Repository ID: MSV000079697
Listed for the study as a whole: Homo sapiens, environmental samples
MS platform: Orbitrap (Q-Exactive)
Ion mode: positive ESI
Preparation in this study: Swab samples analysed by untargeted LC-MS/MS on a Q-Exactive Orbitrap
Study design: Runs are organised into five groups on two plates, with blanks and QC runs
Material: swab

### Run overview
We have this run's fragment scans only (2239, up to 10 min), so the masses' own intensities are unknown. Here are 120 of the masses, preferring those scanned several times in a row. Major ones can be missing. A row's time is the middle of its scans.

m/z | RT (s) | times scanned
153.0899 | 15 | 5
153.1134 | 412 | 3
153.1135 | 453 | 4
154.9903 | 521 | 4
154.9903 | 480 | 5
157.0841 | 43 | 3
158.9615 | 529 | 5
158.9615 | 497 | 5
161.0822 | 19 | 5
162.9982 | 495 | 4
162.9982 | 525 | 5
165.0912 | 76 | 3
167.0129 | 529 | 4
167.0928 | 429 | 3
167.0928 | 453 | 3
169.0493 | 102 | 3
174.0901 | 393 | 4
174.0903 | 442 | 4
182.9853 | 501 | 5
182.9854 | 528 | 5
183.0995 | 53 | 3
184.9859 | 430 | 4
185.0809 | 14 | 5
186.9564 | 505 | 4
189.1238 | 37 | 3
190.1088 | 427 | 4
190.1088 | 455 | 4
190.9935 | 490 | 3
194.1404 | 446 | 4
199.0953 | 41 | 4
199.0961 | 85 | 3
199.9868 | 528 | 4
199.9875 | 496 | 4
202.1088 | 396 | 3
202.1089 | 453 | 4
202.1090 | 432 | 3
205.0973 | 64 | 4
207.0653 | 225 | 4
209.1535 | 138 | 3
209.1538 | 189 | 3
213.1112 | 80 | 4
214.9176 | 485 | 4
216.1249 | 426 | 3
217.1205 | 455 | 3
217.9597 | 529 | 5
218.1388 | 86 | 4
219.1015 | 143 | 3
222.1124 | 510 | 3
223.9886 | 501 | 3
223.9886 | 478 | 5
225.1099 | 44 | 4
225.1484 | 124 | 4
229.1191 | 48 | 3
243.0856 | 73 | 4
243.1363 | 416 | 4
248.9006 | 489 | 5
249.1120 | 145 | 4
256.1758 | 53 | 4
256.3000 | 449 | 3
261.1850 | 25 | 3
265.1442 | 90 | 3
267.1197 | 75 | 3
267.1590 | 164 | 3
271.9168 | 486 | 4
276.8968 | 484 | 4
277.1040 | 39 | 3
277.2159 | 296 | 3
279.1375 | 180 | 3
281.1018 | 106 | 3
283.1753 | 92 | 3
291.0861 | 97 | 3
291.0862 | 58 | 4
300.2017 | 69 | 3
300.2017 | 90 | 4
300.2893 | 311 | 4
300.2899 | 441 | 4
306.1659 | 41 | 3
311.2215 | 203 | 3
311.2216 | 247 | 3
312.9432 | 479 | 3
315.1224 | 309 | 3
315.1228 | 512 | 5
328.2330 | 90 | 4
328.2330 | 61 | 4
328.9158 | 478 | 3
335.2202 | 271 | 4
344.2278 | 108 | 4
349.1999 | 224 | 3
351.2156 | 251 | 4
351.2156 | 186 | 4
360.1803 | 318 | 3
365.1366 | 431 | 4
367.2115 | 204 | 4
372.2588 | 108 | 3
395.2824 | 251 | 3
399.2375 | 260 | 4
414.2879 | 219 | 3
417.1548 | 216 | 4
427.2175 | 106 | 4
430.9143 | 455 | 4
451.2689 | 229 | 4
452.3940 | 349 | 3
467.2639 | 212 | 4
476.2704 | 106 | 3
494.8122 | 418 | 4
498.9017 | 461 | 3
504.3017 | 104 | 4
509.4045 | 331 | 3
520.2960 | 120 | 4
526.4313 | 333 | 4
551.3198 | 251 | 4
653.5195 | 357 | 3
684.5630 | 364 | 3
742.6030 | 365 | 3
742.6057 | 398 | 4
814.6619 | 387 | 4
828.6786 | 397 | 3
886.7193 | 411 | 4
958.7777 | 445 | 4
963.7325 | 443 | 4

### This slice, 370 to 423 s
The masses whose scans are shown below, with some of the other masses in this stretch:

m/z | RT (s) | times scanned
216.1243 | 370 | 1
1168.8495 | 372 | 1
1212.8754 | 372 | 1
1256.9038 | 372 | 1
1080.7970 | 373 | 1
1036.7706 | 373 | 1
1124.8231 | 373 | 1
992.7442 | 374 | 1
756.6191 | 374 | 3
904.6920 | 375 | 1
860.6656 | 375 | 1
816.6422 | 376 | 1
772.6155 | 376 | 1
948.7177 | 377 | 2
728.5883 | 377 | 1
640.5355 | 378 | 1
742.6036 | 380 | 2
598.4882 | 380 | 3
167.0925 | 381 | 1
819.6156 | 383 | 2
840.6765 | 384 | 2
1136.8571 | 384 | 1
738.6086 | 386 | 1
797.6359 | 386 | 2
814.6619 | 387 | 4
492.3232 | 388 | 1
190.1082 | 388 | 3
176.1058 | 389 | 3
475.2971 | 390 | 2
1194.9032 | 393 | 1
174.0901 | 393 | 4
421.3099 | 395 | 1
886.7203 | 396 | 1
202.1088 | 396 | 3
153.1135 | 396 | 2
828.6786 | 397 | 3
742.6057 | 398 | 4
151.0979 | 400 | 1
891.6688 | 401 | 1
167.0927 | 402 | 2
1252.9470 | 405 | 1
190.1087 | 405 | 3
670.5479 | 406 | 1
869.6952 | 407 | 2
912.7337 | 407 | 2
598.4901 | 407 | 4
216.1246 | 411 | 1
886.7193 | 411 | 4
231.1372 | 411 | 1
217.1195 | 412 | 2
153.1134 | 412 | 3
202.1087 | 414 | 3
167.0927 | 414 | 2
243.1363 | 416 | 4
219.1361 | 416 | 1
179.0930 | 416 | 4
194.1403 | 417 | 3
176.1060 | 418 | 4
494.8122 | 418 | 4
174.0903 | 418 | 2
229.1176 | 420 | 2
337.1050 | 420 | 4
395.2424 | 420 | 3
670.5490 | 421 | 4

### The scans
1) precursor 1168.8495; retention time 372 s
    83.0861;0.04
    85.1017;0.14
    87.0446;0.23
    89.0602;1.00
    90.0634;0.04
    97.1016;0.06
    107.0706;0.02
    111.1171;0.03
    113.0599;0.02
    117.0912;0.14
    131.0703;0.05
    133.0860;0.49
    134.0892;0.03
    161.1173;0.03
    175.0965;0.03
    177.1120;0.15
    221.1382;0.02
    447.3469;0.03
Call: Assigned product ions: 177.1120 C8H17O4+, 133.0860 C6H13O3+, 117.0912 C6H13O2+, 89.0602 C4H9O2+, 87.0446 C4H7O2+, 85.1017 C6H13+. [M+NH4]+ of C58H118O21; a weak lead is CCCCCCCCCCCCCCCCCCOCCOCCOCCOCCOCCOCCOCCOCCOCCOCCOCCOCCOCCOCCOCCOCCOCCOCCOCCOCCO or something close to it. Confidence 0.53.

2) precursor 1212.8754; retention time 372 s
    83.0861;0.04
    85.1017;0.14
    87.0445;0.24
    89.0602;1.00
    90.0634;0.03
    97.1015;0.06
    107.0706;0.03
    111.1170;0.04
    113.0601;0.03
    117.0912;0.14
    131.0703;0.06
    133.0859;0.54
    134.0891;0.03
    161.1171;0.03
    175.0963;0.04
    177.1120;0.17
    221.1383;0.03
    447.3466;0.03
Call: Assigned ions: 177.1120 C8H17O4+, 133.0859 C6H13O3+, 89.0602 C4H9O2+, 87.0445 C4H7O2+. C60H126NO22+; most likely C60H122O22 as [M+NH4]+. No structure assigned. Confidence 0.81.
Possible structures for C60H122O22 [M+NH4]+ (probability): 0.42 CCCCCCCCCCCCCCCCCCOCCOCCOCCOCCOCCOCCOCCOCCOCCOCCOCCOCCOCCOCCOCCOCCOCCOCCOCCOCCOCCO; 0.58 something else

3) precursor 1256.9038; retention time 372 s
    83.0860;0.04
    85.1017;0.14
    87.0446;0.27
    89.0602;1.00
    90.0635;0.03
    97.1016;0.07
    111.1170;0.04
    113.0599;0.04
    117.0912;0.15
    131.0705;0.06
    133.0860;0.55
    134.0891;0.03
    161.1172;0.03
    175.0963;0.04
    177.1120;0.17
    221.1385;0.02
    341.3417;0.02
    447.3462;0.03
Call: Assigned ions: 133.0860 C6H13O3+, 89.0602 C4H9O2+. C62H130NO23+; most likely C62H126O23 as [M+NH4]+. No structure assigned. Confidence 0.73.
Possible structures for C62H126O23 [M+NH4]+ (probability): 0.41 CCCCCCCCCCCCCCCCCCOCCOCCOCCOCCOCCOCCOCCOCCOCCOCCOCCOCCOCCOCCOCCOCCOCCOCCOCCOCCOCCOCCO; 0.59 something else

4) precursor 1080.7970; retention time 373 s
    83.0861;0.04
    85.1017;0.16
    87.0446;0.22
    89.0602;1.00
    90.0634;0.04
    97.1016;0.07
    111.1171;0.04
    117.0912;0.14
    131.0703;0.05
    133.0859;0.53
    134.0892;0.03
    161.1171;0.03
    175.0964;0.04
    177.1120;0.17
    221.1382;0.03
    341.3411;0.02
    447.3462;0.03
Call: Peaks explained: 177.1120 C8H17O4+, 133.0859 C6H13O3+, 89.0602 C4H9O2+, 87.0446 C4H7O2+. C54H114NO19+; most likely C54H110O19 as [M+NH4]+. No structure assigned. Confidence 0.88. Class: Organooxygen compounds.
Possible structures for C54H110O19 [M+NH4]+ (probability): 0.48 CCCCCCCCCCCCCCCCCCOCCOCCOCCOCCOCCOCCOCCOCCOCCOCCOCCOCCOCCOCCOCCOCCOCCOCCO; 0.52 something else

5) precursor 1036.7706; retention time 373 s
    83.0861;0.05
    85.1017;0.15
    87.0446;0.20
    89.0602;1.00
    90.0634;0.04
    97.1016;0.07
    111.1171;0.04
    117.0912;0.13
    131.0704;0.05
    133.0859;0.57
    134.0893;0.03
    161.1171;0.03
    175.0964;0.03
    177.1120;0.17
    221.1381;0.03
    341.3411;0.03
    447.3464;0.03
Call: Assigned ions: 133.0859 C6H13O3+, 89.0602 C4H9O2+, 87.0446 C4H7O2+. C52H110NO18+; most likely C52H106O18 as [M+NH4]+. No structure assigned. Confidence 0.84.
Possible structures for C52H106O18 [M+NH4]+ (probability): 0.48 CCCCCCCCCCCCCCCCCCOCCOCCOCCOCCOCCOCCOCCOCCOCCOCCOCCOCCOCCOCCOCCOCCOCCO; 0.52 something else

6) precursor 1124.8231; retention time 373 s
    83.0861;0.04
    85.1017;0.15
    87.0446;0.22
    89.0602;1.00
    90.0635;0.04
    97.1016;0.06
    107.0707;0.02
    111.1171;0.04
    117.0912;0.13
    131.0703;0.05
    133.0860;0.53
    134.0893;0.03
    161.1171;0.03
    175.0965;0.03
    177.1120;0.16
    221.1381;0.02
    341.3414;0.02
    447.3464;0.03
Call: Peaks explained: 177.1120 C8H17O4+, 133.0860 C6H13O3+, 117.0912 C6H13O2+, 89.0602 C4H9O2+, 87.0446 C4H7O2+, 85.1017 C6H13+. [M+NH4]+ of C56H114O20; a weak lead is CCCCCCCCCCCCCCCCCCOCCOCCOCCOCCOCCOCCOCCOCCOCCOCCOCCOCCOCCOCCOCCOCCOCCOCCOCCO or something close to it. Confidence 0.51.
Possible structures for C56H114O20 [M+NH4]+ (probability): 0.41 CCCCCCCCCCCCCCCCCCOCCOCCOCCOCCOCCOCCOCCOCCOCCOCCOCCOCCOCCOCCOCCOCCOCCOCCOCCO; 0.59 something else

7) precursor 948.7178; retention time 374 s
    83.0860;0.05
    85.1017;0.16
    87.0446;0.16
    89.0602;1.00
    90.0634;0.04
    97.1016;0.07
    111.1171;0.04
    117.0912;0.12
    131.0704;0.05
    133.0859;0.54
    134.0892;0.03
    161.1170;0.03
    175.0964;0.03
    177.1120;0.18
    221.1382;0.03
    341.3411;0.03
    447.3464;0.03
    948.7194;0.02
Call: Fragment formulas: 133.0859 C6H13O3+, 89.0602 C4H9O2+. C48H102NO16+; most likely C48H98O16 as [M+NH4]+. No structure assigned. Confidence 0.89.
Possible structures for C48H98O16 [M+NH4]+ (probability): 0.48 CCCCCCCCCCCCCCCCCCOCCOCCOCCOCCOCCOCCOCCOCCOCCOCCOCCOCCOCCOCCOCCO; 0.52 something else

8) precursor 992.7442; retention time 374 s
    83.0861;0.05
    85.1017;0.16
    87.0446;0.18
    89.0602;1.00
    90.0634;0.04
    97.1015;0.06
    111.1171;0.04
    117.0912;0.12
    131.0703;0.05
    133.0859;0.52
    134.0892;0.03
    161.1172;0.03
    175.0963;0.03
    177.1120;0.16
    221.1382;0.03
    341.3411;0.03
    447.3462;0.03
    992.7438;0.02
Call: Assigned product ions: 133.0859 C6H13O3+, 89.0602 C4H9O2+, 87.0446 C4H7O2+, 85.1017 C6H13+. [M+NH4]+ of C50H102O17; a weak lead is CCCCCCCCCCCCCCCCCCOCCOCCOCCOCCOCCOCCOCCOCCOCCOCCOCCOCCOCCOCCOCCOCCO or something close to it. Confidence 0.53.

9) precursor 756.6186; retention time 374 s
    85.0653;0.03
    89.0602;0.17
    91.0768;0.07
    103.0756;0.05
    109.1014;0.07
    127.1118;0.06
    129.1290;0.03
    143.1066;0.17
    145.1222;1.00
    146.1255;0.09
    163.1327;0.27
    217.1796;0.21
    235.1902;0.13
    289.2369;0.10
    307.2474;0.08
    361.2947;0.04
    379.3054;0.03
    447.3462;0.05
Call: Best ion formula, uncertain: C40H86NO11+. This scan alone may not settle the call. Confidence 0.74.

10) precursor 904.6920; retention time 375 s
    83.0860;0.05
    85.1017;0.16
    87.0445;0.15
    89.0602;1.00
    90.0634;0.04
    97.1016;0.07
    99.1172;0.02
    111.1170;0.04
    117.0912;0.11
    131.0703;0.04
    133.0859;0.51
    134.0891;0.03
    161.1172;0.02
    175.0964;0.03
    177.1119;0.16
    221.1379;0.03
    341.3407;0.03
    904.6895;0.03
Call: C46H98NO15+; most likely C46H94O15 as [M+NH4]+. No structure assigned. Confidence 0.88.
Possible structures for C46H94O15 [M+NH4]+ (probability): 0.48 CCCCCCCCCCCCCCCCCCOCCOCCOCCOCCOCCOCCOCCOCCOCCOCCOCCOCCOCCOCCO; 0.52 something else

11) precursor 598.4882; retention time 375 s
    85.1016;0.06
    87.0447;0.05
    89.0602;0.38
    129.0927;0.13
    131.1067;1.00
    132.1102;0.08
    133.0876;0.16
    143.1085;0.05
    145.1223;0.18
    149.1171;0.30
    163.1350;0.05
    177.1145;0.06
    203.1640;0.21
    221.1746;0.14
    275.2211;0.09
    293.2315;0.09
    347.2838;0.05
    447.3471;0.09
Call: Peaks explained: 203.1640 C11H23O3+, 149.1171 C7H17O3+, 145.1223 C8H17O2+, 131.1067 C7H15O2+. Best ion formula, uncertain: C31H68NO9+. Confidence 0.69.

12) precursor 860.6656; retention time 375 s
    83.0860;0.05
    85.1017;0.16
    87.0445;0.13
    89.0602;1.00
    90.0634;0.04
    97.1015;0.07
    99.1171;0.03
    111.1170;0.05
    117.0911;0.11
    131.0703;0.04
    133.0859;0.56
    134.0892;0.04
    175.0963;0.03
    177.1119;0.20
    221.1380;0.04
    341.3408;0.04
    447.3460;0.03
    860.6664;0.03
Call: Fragment formulas: 177.1119 C8H17O4+, 133.0859 C6H13O3+, 89.0602 C4H9O2+. [M+NH4]+ of C44H90O14; a weak lead is CCCCCCCCCCCCCCCCCCOCCOCCOCCOCCOCCOCCOCCOCCOCCOCCOCCOCCOCCO or something close to it. Confidence 0.59.

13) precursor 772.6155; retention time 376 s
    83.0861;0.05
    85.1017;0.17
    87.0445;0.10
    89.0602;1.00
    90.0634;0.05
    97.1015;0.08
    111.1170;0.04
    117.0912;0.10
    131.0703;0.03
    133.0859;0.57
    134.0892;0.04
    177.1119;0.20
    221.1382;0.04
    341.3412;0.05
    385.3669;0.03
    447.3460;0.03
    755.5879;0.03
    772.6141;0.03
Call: Assigned ions: 177.1119 C8H17O4+, 133.0859 C6H13O3+, 117.0912 C6H13O2+, 89.0602 C4H9O2+, 87.0445 C4H7O2+, 85.1017 C6H13+. Likely CCCCCCCCCCCCCCCCCCOCCOCCOCCOCCOCCOCCOCCOCCOCCOCCOCCO or a close isomer (C40H82O12, [M+NH4]+). Confidence 0.70.

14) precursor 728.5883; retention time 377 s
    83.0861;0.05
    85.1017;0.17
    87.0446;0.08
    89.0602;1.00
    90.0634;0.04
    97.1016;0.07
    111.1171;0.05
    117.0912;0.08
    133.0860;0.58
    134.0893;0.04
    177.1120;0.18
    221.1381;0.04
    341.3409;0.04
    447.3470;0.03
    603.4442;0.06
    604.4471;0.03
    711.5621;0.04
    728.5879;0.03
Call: Assigned ions: 117.0912 C6H13O2+, 111.1171 C8H15+, 97.1016 C7H13+, 87.0446 C4H7O2+, 85.1017 C6H13+, 83.0861 C6H11+. [M+NH4]+ of C38H78O11; a weak lead is CCCCCCCCCCCCCCCCCCOCCOCCOCCOCCOCCOCCOCCOCCOCCOCCO or something close to it. Confidence 0.53.

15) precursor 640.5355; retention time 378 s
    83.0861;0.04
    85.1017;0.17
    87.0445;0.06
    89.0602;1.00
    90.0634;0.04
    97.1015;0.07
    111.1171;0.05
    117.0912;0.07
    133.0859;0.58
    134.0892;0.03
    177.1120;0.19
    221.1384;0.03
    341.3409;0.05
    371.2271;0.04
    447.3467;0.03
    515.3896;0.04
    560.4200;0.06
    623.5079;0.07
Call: Fragment formulas: 623.5079 C34H71O9+, 85.1017 C6H13+. [M+NH4]+ of C34H70O9; a weak lead is CCCCCCCCCCCCCCCCCCOCCOCCOCCOCCOCCOCCOCCOCCO or something close to it. Confidence 0.63. Class: Organooxygen compounds.

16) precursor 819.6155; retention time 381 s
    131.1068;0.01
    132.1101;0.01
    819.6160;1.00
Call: Best ion formula, uncertain: C43H88NaO12+. This ion alone may not settle the call. Confidence 0.72.

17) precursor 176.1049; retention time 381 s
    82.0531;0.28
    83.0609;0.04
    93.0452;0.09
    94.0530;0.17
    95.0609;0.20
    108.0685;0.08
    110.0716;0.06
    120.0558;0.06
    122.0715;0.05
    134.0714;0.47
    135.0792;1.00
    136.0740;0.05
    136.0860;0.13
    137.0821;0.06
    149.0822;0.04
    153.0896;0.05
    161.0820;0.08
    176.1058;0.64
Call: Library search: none. No confident formula. By mass alone: 134.0714 C7H8N3+, 120.0558 C6H6N3+, 110.0716 C5H8N3+.

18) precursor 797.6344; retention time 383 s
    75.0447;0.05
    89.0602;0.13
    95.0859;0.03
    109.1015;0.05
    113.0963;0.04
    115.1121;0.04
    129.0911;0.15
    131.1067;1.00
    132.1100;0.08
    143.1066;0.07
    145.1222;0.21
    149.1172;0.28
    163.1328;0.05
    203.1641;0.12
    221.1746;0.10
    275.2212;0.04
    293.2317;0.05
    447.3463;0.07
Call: Best ion formula, uncertain: C43H89O12+. This ion alone may not settle the call. Confidence 0.56.

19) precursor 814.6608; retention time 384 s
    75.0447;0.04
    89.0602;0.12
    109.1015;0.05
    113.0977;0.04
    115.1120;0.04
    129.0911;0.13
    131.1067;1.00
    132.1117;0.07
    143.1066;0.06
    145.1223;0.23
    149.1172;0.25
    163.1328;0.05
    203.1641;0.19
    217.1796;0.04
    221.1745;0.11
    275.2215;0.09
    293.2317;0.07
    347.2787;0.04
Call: C43H92NO12+; most likely C43H88O12 as [M+NH4]+. No structure assigned. This scan alone may not settle the call. Confidence 0.74.

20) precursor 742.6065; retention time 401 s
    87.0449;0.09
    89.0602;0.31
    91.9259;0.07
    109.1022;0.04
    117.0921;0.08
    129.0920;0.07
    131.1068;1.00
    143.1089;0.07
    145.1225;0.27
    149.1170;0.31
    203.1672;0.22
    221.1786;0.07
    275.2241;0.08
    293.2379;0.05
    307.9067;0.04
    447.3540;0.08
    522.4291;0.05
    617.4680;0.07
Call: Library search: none. No confident formula. By mass alone: 149.1170 C7H17O3+, 145.1225 C8H17O2+, 131.1068 C7H15O2+, 89.0602 C4H9O2+, 87.0449 C4H7O2+.

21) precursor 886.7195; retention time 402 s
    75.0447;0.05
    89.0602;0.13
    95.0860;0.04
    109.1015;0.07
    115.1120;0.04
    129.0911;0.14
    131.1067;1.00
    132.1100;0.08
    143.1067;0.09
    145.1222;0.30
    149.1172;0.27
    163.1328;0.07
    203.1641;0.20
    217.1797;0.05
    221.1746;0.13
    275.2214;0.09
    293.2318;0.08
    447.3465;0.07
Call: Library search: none. No confident formula. By mass alone: 149.1172 C7H17O3+, 131.1067 C7H15O2+, 129.0911 C7H13O2+, 109.1015 C8H13+, 89.0602 C4H9O2+.

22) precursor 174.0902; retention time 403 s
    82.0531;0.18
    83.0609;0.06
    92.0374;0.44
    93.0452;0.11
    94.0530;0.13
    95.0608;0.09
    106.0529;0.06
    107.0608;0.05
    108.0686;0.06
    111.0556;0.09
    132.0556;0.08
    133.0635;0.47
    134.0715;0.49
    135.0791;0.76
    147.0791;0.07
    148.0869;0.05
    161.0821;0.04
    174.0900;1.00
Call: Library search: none. No confident formula. By mass alone: 134.0715 C7H8N3+, 132.0556 C7H6N3+, 107.0608 C6H7N2+.

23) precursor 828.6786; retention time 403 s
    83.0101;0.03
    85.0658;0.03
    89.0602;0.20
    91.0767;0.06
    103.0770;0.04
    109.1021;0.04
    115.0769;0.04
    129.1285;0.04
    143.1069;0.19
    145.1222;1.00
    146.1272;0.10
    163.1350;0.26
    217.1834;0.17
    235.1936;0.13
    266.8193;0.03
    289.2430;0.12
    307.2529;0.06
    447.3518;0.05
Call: Best ion formula, uncertain: C44H94NO12+. This scan alone may not settle the call. Confidence 0.69.

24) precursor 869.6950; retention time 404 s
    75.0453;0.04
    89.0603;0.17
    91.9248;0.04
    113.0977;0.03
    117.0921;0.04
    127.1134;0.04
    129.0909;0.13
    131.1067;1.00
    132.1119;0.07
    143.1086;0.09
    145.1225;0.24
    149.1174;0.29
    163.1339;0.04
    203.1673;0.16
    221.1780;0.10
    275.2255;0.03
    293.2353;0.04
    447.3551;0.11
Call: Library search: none. No confident formula. By mass alone: 149.1174 C7H17O3+, 145.1225 C8H17O2+, 131.1067 C7H15O2+, 89.0603 C4H9O2+.

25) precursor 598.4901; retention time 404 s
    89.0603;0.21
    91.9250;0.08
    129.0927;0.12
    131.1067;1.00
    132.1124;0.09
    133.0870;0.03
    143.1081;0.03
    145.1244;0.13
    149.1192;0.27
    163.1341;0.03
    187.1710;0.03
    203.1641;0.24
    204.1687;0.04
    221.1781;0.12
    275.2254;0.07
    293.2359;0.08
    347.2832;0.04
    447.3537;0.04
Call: Best ion formula, uncertain: C31H68NO9+. This scan alone may not settle the call. Confidence 0.81.

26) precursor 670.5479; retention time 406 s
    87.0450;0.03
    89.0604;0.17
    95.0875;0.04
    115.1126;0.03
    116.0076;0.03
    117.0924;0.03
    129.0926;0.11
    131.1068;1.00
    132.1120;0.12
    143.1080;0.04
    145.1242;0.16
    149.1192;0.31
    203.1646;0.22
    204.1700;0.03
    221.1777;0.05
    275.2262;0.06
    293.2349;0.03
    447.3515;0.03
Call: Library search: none. No confident formula. By mass alone: 131.1068 C7H15O2+, 89.0604 C4H9O2+.

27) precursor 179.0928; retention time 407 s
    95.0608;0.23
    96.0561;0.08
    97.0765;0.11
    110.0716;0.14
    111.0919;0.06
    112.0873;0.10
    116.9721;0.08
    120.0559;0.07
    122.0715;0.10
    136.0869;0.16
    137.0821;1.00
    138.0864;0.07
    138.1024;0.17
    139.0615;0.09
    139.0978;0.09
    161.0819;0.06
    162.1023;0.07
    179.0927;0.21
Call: Assigned ions: 137.0821 C6H9N4+, 136.0869 C7H10N3+, 95.0608 C5H7N2+. C8H11N4O+; most likely C8H10N4O as [M+H]+. No structure assigned. Confidence 0.83.

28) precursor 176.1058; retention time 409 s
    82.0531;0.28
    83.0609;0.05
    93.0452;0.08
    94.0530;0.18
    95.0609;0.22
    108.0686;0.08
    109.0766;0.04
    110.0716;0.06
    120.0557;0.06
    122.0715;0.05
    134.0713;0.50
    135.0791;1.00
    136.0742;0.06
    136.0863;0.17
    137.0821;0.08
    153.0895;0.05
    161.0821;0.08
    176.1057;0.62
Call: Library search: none. No confident formula. By mass alone: 134.0713 C7H8N3+, 120.0557 C6H6N3+, 110.0716 C5H8N3+.

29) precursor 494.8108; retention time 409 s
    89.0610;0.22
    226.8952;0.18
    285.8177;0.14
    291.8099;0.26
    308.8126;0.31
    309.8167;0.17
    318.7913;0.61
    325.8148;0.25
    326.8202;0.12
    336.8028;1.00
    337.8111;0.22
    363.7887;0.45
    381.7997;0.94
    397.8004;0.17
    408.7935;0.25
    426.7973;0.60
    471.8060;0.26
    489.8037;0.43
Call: Reads as inorganic or metal-containing ion. Confidence 0.80.

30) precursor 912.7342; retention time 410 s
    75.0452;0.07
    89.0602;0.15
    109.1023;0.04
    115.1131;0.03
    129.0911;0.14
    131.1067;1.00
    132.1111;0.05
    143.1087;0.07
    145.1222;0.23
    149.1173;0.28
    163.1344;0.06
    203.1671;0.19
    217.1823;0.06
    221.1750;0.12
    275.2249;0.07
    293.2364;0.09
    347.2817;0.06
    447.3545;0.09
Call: Best ion formula, uncertain: C49H102NO13+. This ion alone may not settle the call. Confidence 0.64.

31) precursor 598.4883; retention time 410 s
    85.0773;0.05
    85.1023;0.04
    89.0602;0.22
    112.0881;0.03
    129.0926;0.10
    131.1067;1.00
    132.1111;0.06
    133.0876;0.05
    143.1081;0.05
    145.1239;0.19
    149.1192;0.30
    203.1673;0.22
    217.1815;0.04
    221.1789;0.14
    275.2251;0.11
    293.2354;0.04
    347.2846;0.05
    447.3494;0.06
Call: The ion is C31H68NO9+. Confidence 0.97. Class: Organooxygen compounds. This scan alone may not settle the call.

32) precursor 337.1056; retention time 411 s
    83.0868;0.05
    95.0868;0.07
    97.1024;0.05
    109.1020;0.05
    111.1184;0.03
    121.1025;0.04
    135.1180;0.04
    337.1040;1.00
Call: Peaks explained: 135.1180 C10H15+, 109.1020 C8H13+. Best ion formula, uncertain: C18H18NaO5+.

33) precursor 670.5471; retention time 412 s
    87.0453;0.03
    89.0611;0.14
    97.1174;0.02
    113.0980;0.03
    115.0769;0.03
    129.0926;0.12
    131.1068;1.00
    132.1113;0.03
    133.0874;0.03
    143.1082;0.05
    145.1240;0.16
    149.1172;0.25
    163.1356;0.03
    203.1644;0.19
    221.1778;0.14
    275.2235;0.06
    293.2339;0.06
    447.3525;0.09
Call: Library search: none. No confident formula. By mass alone: 149.1172 C7H17O3+, 131.1068 C7H15O2+.

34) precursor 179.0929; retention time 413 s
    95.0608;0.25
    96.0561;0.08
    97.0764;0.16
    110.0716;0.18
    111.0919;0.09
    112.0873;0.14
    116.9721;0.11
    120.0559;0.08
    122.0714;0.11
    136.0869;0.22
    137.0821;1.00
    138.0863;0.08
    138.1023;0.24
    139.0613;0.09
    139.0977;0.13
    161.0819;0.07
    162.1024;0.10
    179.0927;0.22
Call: Peaks explained: 137.0821 C6H9N4+, 136.0869 C7H10N3+, 95.0608 C5H7N2+. C8H11N4O+; most likely C8H10N4O as [M+H]+. No structure assigned. Confidence 0.83.

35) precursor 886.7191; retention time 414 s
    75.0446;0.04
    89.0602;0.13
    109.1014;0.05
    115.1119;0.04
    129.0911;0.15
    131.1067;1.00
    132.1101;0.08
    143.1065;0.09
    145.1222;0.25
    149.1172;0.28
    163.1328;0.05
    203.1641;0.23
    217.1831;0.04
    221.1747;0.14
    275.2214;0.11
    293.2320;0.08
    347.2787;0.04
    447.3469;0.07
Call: C47H100NO13+; most likely C47H96O13 as [M+NH4]+. No structure assigned. This scan alone may not settle the call. Confidence 0.75.

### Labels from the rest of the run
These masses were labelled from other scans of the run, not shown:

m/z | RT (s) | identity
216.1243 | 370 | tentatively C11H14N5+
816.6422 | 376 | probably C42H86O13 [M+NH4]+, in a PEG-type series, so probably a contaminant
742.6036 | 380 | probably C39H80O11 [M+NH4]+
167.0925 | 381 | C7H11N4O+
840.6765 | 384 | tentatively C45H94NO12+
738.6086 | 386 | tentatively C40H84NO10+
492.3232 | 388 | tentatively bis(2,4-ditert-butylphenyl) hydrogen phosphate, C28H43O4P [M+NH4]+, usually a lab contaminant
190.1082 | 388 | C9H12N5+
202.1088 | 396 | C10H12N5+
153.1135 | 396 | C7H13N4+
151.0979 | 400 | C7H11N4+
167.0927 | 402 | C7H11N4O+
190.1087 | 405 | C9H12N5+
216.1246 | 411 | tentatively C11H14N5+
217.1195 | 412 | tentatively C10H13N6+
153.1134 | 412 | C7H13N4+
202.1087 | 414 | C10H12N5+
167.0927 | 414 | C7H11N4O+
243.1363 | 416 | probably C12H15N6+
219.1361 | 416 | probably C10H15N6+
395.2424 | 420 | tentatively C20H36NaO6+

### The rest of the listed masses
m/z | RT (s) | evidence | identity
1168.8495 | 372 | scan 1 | tentatively CCCCCCCCCCCCCCCCCCOCCOCCOCCOCCOCCOCCOCCOCCOCCOCCOCCOCCOCCOCCOCCOCCOCCOCCOCCOCCO or an isomer, C58H118O21 [M+NH4]+, usually a lab contaminant
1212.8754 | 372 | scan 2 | probably C60H122O22 [M+NH4]+, in a PEG-type series, so probably a contaminant
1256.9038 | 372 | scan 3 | probably C62H126O23 [M+NH4]+, in a PEG-type series, so probably a contaminant
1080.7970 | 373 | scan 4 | probably C54H110O19 [M+NH4]+, in a PEG-type series, so probably a contaminant
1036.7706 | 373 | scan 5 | probably C52H106O18 [M+NH4]+, in a PEG-type series, so probably a contaminant
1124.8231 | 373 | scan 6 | tentatively CCCCCCCCCCCCCCCCCCOCCOCCOCCOCCOCCOCCOCCOCCOCCOCCOCCOCCOCCOCCOCCOCCOCCOCCOCCO or an isomer, C56H114O20 [M+NH4]+, usually a lab contaminant
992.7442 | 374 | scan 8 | tentatively CCCCCCCCCCCCCCCCCCOCCOCCOCCOCCOCCOCCOCCOCCOCCOCCOCCOCCOCCOCCOCCOCCO or an isomer, C50H102O17 [M+NH4]+, usually a lab contaminant
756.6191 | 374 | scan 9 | tentatively C40H86NO11+
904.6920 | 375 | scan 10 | probably C46H94O15 [M+NH4]+, in a PEG-type series, so probably a contaminant
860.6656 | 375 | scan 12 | tentatively CCCCCCCCCCCCCCCCCCOCCOCCOCCOCCOCCOCCOCCOCCOCCOCCOCCOCCOCCO or an isomer, C44H90O14 [M+NH4]+, usually a lab contaminant
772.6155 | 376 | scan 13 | likely CCCCCCCCCCCCCCCCCCOCCOCCOCCOCCOCCOCCOCCOCCOCCOCCOCCO or an isomer, C40H82O12 [M+NH4]+, usually a lab contaminant
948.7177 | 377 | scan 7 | probably C48H98O16 [M+NH4]+, in a PEG-type series, so probably a contaminant
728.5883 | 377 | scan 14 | tentatively CCCCCCCCCCCCCCCCCCOCCOCCOCCOCCOCCOCCOCCOCCOCCOCCO or an isomer, C38H78O11 [M+NH4]+, usually a lab contaminant
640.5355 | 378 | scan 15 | tentatively CCCCCCCCCCCCCCCCCCOCCOCCOCCOCCOCCOCCOCCOCCO or an isomer, C34H70O9 [M+NH4]+, usually a lab contaminant
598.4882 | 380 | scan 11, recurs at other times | tentatively C31H68NO9+ (perhaps background, or a peak's tail)
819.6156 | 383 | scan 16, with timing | probably [M+Na]+ of the molecule that gives 814.6619 (C43H88O12)
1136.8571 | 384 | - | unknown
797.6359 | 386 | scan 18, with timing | probably [M+H]+ of the molecule that gives 814.6619 (C43H88O12)
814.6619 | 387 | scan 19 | probably C43H88O12 [M+NH4]+
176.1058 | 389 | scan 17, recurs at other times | unknown (perhaps background, or a peak's tail)
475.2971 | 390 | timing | probably [M+H]+ of the molecule that gives 492.3232 (C28H43O4P), usually a lab contaminant
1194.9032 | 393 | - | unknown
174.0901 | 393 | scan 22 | unknown
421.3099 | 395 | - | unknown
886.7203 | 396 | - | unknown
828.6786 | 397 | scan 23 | tentatively C44H94NO12+
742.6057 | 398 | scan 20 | unknown
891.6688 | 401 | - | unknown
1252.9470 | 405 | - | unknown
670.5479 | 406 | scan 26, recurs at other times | unknown (perhaps background, or a peak's tail)
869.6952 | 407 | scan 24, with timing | probably [M+H]+ of the molecule that gives 886.7193 (C47H96O13)
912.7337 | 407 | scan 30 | tentatively C49H102NO13+
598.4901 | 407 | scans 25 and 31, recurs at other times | tentatively C31H68NO9+ (perhaps background, or a peak's tail)
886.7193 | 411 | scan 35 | probably C47H96O13 [M+NH4]+
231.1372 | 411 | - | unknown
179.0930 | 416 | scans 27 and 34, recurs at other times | probably C8H10N4O [M+H]+ (perhaps background, or a peak's tail)
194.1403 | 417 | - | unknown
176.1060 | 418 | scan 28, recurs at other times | unknown (perhaps background, or a peak's tail)
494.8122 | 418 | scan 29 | probably an inorganic or metal-containing ion
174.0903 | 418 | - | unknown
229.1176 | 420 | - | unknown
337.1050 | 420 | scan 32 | tentatively C18H18NaO5+
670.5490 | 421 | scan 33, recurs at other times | unknown (perhaps background, or a peak's tail)

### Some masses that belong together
- At 387 s, 3 masses probably come from one molecule, C43H88O12: 814.6619 [M+NH4]+, 797.6359 [M+H]+ and 819.6156 [M+Na]+.
- At 388 s, 2 masses probably come from one molecule, tentatively bis(2,4-ditert-butylphenyl) hydrogen phosphate (C28H43O4P), usually a lab contaminant: 492.3232 [M+NH4]+ and 475.2971 [M+H]+.
- At 411 s, 2 masses probably come from one molecule, C47H96O13: 886.7193 [M+NH4]+ and 869.6952 [M+H]+.